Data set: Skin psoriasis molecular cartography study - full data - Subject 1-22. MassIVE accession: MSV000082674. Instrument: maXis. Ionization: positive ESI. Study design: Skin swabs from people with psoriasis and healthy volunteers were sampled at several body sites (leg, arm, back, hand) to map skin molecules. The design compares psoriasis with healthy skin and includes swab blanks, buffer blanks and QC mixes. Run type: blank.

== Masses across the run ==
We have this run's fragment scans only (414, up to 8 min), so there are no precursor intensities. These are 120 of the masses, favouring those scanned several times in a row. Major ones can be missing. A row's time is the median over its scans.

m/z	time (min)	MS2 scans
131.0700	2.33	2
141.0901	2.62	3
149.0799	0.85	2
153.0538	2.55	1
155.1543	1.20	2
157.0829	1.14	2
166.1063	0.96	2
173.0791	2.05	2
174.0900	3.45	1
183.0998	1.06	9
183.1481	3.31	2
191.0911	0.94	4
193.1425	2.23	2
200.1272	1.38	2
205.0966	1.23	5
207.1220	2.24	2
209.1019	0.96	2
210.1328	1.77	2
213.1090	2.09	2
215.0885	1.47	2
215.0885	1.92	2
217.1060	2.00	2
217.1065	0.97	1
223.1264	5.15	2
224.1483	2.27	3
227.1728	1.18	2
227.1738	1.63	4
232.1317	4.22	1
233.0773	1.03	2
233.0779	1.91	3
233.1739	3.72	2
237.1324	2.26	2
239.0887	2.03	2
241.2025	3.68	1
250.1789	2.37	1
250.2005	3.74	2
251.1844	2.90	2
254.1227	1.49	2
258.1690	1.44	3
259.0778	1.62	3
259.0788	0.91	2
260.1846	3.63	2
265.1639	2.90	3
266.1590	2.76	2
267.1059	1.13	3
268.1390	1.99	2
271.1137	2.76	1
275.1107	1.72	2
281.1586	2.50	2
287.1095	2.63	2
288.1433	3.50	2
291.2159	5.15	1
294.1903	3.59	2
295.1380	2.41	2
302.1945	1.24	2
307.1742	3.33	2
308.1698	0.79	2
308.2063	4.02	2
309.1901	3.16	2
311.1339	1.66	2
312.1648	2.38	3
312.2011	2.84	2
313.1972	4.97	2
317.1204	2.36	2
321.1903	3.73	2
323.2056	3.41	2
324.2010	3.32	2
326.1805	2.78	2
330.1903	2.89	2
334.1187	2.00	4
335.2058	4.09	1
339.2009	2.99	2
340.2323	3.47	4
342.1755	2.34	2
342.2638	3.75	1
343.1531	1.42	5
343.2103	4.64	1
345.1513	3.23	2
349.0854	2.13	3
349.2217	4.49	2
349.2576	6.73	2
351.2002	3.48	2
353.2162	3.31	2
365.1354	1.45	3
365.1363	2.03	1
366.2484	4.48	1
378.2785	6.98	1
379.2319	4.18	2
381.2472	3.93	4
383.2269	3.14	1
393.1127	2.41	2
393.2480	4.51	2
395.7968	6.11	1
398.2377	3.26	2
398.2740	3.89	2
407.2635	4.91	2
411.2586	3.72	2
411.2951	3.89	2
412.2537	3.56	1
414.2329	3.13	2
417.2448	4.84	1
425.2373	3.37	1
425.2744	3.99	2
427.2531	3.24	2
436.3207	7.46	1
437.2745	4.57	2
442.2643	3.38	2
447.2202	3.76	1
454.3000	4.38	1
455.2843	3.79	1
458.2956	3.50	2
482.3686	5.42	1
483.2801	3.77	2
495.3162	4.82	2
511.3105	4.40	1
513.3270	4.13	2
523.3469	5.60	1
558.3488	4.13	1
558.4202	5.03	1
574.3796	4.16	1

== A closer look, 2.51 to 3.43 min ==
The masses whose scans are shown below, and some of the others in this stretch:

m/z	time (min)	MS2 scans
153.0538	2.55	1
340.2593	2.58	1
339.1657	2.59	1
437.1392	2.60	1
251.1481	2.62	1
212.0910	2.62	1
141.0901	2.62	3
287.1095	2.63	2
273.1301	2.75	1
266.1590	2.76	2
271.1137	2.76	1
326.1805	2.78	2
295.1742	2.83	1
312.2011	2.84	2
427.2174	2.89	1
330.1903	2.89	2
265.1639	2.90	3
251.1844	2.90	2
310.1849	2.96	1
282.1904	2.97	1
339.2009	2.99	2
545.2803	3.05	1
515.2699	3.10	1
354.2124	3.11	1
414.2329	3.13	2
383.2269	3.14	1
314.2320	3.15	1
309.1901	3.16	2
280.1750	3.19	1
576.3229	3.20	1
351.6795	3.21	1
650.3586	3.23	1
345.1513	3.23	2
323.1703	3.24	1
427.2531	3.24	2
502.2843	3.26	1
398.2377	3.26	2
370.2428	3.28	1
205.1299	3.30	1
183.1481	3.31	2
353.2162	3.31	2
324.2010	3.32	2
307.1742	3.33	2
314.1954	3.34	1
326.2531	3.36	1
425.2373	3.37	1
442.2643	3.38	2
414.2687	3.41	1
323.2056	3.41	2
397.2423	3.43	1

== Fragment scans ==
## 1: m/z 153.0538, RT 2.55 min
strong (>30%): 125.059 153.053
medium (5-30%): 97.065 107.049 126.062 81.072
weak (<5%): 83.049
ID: C8H9O3+; most likely C8H8O3 as [M+H]+. No structure assigned. A better scan would help confirm this. Estimated probability 0.85.
Peak assignments:
- m/z 97.065 C6H9O+ loss of C2O2
- m/z 107.049 C7H7O+ loss of CH2O2
- m/z 125.059 C7H9O2+ loss of CO
- m/z 153.053 precursor

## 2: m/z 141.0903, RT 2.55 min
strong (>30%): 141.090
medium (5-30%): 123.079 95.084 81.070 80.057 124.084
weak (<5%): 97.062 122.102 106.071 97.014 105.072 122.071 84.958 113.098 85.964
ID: C8H13O2+; most likely C8H12O2 as [M+H]+. No structure assigned. Estimated probability 0.72.
Peak assignments:
- m/z 81.070 C6H9+ loss of C2H4O2
- m/z 95.084 C7H11+ loss of CH2O2
- m/z 122.071 C8H10O+•
- m/z 123.079 C8H11O+ loss of H2O
- m/z 141.090 precursor
Ranked candidates for C8H12O2 [M+H]+:
- Dimedone, CC1(C)CC(=O)CC(=O)C1 0.14
- 3,3-dimethyl-6-methylideneoxan-2-one, C=C1CCC(C)(C)C(=O)O1 0.04
- 7,7-dimethyl-3-oxabicyclo[4.1.0]heptan-2-one, CC1(C)C2CCOC(=O)C21 0.03
- something else 0.79

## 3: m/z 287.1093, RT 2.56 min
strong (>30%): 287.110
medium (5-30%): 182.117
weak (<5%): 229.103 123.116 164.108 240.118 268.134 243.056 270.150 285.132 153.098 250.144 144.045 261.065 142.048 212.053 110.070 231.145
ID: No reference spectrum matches. No formula scored well.

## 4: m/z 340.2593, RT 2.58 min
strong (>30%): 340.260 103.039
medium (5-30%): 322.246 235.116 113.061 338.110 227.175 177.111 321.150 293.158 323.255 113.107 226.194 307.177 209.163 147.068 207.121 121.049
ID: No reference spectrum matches. No formula scored well. Small ions: 113.107 C6H13N2+, 113.061 C6H9O2+, 103.039 C4H7O3+.

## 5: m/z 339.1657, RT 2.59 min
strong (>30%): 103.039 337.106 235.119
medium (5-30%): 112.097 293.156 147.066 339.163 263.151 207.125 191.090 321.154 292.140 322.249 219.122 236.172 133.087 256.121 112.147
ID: C14H27O9+; most likely C14H26O9 as [M+H]+. No structure assigned. Estimated probability 0.85.
Peak assignments:
- m/z 103.039 C4H7O3+
- m/z 133.087 C6H13O3+
- m/z 147.066 C6H11O4+ loss of C8H16O5
- m/z 191.090 C8H15O5+ loss of C6H12O4
- m/z 219.122 C10H19O5+ loss of C4H8O4
- m/z 235.119 C10H19O6+ loss of C4H8O3
- m/z 263.151 C12H23O6+ loss of C2H4O3
- m/z 321.154 C14H25O8+ loss of H2O
- m/z 339.163 precursor

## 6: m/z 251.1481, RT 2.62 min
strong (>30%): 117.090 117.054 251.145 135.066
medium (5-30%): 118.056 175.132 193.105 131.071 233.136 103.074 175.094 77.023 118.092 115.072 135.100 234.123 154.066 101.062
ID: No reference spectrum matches. Candidate ion formulas, none certain: C10H20N4NaO2+ 0.14. Precursor loses H2O to 233.136. Small ions: 117.054 C5H9O3+, 77.023 C2H5O3+.

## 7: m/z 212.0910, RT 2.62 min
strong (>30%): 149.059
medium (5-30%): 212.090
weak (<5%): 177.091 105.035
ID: The ion is C10H14NO4+. A better scan would help confirm this. Estimated probability 0.96.
Peak assignments:
- m/z 149.059 C9H9O2+ loss of CH5NO2
- m/z 212.090 precursor

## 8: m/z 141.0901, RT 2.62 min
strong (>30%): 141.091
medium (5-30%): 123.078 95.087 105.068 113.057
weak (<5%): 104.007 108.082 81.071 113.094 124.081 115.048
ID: Ion formula probably C8H13O2+.

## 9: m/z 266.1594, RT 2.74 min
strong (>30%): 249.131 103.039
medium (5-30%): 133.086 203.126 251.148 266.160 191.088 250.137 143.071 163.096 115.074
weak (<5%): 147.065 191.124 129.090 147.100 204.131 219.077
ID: Level 4: C11H24NO6+.
Peak assignments:
- m/z 103.039 C4H7O3+ loss of C7H17NO3
- m/z 115.074 C6H11O2+ loss of C5H13NO4
- m/z 133.086 C6H13O3+ loss of C5H11NO3
- m/z 143.071 C7H11O3+
- m/z 147.065 C6H11O4+ loss of C5H13NO2
- m/z 163.096 C7H15O4+ loss of C4H9NO2
- m/z 203.126 C10H19O4+ loss of CH5NO2
- m/z 249.131 C11H21O6+ loss of NH3
- m/z 266.160 precursor

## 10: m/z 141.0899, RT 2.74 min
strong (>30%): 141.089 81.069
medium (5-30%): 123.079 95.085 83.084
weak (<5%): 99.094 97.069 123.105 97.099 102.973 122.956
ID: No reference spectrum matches. Candidate ion formulas, none certain: C8H13O2+ 0.90. If C8H13O2+: assigned ions: 123.079 C8H11O+, 95.085 C7H11+, 81.069 C6H9+. Precursor loses H2O to 123.079, CH2O2 to 95.085, C2H4O2 to 81.069.

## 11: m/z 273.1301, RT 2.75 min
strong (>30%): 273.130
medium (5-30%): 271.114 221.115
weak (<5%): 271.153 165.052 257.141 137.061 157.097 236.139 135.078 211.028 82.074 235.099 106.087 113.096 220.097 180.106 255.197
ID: Ion formula probably C11H22NaO6+. This ion alone may not settle the call.

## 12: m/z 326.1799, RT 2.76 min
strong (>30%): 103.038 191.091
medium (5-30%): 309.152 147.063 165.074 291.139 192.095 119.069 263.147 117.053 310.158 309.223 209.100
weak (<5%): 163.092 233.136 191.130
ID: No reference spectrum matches. Candidate ion formulas, none certain: C13H28NO8+ 0.71. Top candidate: [M+NH4]+ of C13H24O8. If C13H28NO8+: peaks explained: 309.152 C13H25O8+, 263.147 C12H23O6+, 191.091 C8H15O5+, 165.074 C6H13O5+, 119.069 C5H11O3+, 103.038 C4H7O3+. Precursor loses NH3 to 309.152.

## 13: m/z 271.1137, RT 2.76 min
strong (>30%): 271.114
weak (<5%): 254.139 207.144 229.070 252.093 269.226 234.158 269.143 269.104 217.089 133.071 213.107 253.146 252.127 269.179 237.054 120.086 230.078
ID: Ion formula probably C11H20NaO6+. This ion alone may not settle the call.

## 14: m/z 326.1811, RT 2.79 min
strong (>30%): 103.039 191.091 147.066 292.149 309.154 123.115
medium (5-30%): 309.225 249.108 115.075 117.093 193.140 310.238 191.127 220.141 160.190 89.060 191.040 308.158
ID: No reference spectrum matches. Candidate ion formulas, none certain: C13H28NO8+ 0.54. If C13H28NO8+: fragments: 309.154 C13H25O8+, 191.127 C9H19O4+, 191.091 C8H15O5+, 147.066 C6H11O4+, 123.115 C9H15+, 115.075 C6H11O2+, 103.039 C4H7O3+, 89.060 C4H9O2+. Precursor loses NH3 to 309.154.

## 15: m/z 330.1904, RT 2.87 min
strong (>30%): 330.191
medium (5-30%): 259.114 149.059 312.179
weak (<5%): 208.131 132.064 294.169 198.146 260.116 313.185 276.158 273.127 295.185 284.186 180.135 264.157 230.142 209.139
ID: C16H28NO6+; most likely C16H27NO6 as [M+H]+. No structure assigned. Estimated probability 0.71.
Peak assignments:
- m/z 132.064 C5H10NO3+ loss of C11H18O3
- m/z 149.059 C9H9O2+
- m/z 208.131 C12H18NO2+ loss of C4H10O4
- m/z 209.139 C9H21O5+ loss of C7H7NO
- m/z 276.158 C16H22NO3+ loss of 3 H2O
- m/z 284.186 C15H26NO4+ loss of CH2O2
- m/z 294.169 C16H24NO4+ loss of 2 H2O
- m/z 312.179 C16H26NO5+ loss of H2O
- m/z 330.191 precursor

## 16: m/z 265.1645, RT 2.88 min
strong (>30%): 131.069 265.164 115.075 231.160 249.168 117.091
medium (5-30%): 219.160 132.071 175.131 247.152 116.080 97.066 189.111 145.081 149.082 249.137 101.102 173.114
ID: Ion formula probably C12H25O6+. Estimated probability 0.85.
Peak assignments:
- m/z 115.075 C6H11O2+ loss of C6H14O4
- m/z 117.091 C6H13O2+ loss of C6H12O4
- m/z 131.069 C6H11O3+ loss of C6H14O3
- m/z 149.082 C6H13O4+ loss of C6H12O2
- m/z 175.131 C9H19O3+ loss of C3H6O3
- m/z 189.111 C9H17O4+ loss of C3H8O2
- m/z 219.160 C11H23O4+ loss of CH2O2
- m/z 247.152 C12H23O5+ loss of H2O
- m/z 265.164 precursor

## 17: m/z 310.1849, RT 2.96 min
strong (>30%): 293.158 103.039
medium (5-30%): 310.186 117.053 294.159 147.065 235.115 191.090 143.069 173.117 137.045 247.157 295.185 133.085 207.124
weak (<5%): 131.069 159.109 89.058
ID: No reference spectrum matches. Candidate ion formulas, none certain: C13H28NO7+ 0.74. Top candidate: [M+NH4]+ of C13H24O7. If C13H28NO7+: assigned ions: 293.158 C13H25O7+, 207.124 C9H19O5+, 173.117 C9H17O3+, 147.065 C6H11O4+, 137.045 C4H9O5+, 133.085 C6H13O3+, 131.069 C6H11O3+, 103.039 C4H7O3+, 89.058 C4H9O2+. Precursor loses NH3 to 293.158.

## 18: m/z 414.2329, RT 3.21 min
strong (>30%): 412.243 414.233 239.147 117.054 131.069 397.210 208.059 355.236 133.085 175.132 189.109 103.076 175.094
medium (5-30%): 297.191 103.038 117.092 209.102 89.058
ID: Ion formula probably C17H36NO10+.

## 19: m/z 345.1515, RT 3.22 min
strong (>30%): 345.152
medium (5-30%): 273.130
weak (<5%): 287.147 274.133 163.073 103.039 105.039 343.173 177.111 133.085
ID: C14H26NaO8+; most likely C14H26O8 as [M+Na]+. No structure assigned. Estimated probability 0.77.
Peak assignments:
- m/z 103.039 C4H7O3+
- m/z 163.073 C8H12NaO2+ loss of C6H14O6
- m/z 273.130 C11H22NaO6+ loss of C3H4O2
- m/z 345.152 precursor

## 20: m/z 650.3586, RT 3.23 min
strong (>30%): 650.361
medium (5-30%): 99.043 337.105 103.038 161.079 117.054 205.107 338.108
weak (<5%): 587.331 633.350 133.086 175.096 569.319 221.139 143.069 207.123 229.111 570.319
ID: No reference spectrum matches. No formula scored well. Small ions: 117.054 C5H9O3+, 103.038 C4H7O3+.

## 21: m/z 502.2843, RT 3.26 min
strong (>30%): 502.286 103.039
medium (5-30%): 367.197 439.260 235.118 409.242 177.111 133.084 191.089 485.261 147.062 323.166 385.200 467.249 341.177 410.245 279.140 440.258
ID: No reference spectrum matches. No formula scored well. Precursor loses H2O + NH3 to 467.249. Small ions: 103.039 C4H7O3+.

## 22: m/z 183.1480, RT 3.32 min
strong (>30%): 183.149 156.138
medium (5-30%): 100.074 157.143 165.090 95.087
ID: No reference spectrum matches. Candidate ion formulas, none certain: C10H19N2O+ 0.29. Precursor loses HCN to 156.138.

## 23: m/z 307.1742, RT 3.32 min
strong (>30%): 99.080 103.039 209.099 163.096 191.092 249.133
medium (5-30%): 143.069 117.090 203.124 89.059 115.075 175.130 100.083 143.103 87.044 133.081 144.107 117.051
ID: C14H27O7+; most likely C14H26O7 as [M+H]+. No structure assigned. Estimated probability 0.85.
Peak assignments:
- m/z 87.044 C4H7O2+
- m/z 89.059 C4H9O2+
- m/z 99.080 C6H11O+
- m/z 103.039 C4H7O3+
- m/z 115.075 C6H11O2+ loss of C8H16O5
- m/z 143.069 C7H11O3+ loss of C7H16O4
- m/z 163.096 C7H15O4+ loss of C7H12O3
- m/z 191.092 C8H15O5+ loss of C6H12O2
- m/z 249.133 C11H21O6+ loss of C3H6O

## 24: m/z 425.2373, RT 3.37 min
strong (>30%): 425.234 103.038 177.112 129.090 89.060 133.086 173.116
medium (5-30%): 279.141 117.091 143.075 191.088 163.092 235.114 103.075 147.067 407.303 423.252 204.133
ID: Ion formula probably C19H37O10+. Estimated probability 0.57.
Peak assignments:
- m/z 89.060 C4H9O2+
- m/z 103.038 C4H7O3+
- m/z 103.075 C5H11O2+
- m/z 117.091 C6H13O2+
- m/z 129.090 C7H13O2+
- m/z 133.086 C6H13O3+
- m/z 173.116 C9H17O3+
- m/z 177.112 C8H17O4+
- m/z 425.234 precursor
Ranked candidates for C19H36O10 [M+H]+:
- O=C(O)COCCOCCOCCOCCOCCOCCOC1CCCCO1 0.10
- C=CCOCCOCCOCCOCCOCCOCCOCCOCC(=O)O 0.05
- CC(C)(C)OC(=O)CCOCCOCCOCCOCCOCCOCC(=O)O 0.04
- CC(C)(C)OC(=O)COCCOCCOCCOCCOCCOCCC(=O)O 0.03
- something else 0.78

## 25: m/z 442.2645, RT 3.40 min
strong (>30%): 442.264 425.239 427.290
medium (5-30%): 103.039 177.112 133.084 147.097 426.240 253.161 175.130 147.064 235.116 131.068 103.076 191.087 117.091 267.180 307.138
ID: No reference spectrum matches. No formula scored well. Precursor loses NH3 to 425.239. Small ions: 117.091 C6H13O2+, 103.076 C5H11O2+, 103.039 C4H7O3+.

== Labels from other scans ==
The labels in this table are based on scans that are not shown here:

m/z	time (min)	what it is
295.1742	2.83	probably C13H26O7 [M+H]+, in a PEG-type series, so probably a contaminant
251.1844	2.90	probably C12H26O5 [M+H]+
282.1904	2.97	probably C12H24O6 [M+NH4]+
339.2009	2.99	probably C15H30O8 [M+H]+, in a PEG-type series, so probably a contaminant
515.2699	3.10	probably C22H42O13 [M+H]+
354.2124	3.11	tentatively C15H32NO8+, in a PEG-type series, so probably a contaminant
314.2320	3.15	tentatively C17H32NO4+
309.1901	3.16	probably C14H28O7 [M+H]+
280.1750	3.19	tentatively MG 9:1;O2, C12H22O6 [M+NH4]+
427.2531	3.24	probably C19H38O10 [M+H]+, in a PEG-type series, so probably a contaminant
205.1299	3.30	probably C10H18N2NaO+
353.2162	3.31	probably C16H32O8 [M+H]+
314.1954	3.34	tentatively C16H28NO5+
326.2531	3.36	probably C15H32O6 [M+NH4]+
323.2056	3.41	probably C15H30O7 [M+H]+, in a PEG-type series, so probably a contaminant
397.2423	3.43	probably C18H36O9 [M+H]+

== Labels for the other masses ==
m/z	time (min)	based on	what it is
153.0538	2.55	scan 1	probably C8H8O3 [M+H]+
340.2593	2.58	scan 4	unassigned
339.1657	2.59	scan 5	probably C14H26O9 [M+H]+
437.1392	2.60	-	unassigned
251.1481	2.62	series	likely a PEG-type polymer or detergent, in a series 44.026 Da apart in neutral mass
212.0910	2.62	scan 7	probably C10H14NO4+
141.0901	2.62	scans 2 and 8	probably C8H12O2 [M+H]+
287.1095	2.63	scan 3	unassigned
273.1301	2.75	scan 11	tentatively C11H22NaO6+
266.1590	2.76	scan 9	C11H24NO6+, in a PEG-type series, so probably a contaminant
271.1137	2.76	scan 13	tentatively C11H20NaO6+
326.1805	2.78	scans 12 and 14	unassigned
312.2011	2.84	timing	probably [M+NH4]+ of the molecule that gives 295.1742 (C13H26O7), in a PEG-type series, so probably a contaminant
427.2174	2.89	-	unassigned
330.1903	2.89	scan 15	probably C16H27NO6 [M+H]+
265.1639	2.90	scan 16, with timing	probably [M+H]+ of the molecule that gives 282.1904 (C12H24O6)
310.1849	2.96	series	likely a PEG-type polymer or detergent, in a series 44.026 Da apart in neutral mass
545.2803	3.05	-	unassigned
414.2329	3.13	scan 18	tentatively C17H36NO10+
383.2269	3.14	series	likely a PEG-type polymer or detergent, in a series 44.026 Da apart in neutral mass
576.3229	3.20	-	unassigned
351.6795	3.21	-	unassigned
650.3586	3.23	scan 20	unassigned
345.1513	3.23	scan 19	probably C14H26O8 [M+Na]+
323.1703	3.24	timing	probably [M+H]+ of the molecule that gives 345.1513 (C14H26O8)
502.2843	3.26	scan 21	unassigned
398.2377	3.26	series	likely a PEG-type polymer or detergent, in a series 44.026 Da apart in neutral mass
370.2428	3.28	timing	probably [M+NH4]+ of the molecule that gives 353.2162 (C16H32O8)
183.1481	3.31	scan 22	unassigned
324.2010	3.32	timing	probably [M+NH4]+ of the molecule that gives 307.1742 (C14H26O7)
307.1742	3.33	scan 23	probably C14H26O7 [M+H]+
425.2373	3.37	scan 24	tentatively C19H37O10+
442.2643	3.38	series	likely a PEG-type polymer or detergent, in a series 44.026 Da apart in neutral mass
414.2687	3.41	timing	probably [M+NH4]+ of the molecule that gives 397.2423 (C18H36O9)

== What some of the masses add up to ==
- At 2.83 min, 2 masses probably come from one molecule, C13H26O7, in a PEG-type series, so probably a contaminant: 295.1742 [M+H]+ and 312.2011 [M+NH4]+.
- At 2.97 min, 2 masses probably come from one molecule, C12H24O6: 282.1904 [M+NH4]+ and 265.1639 [M+H]+.
- At 3.23 min, 2 masses probably come from one molecule, C14H26O8: 345.1513 [M+Na]+ and 323.1703 [M+H]+.
- At 3.31 min, 2 masses probably come from one molecule, C16H32O8: 353.2162 [M+H]+ and 370.2428 [M+NH4]+.
- At 3.33 min, 2 masses probably come from one molecule, C14H26O7: 307.1742 [M+H]+ and 324.2010 [M+NH4]+.
- At 3.43 min, 2 masses probably come from one molecule, C18H36O9: 397.2423 [M+H]+ and 414.2687 [M+NH4]+.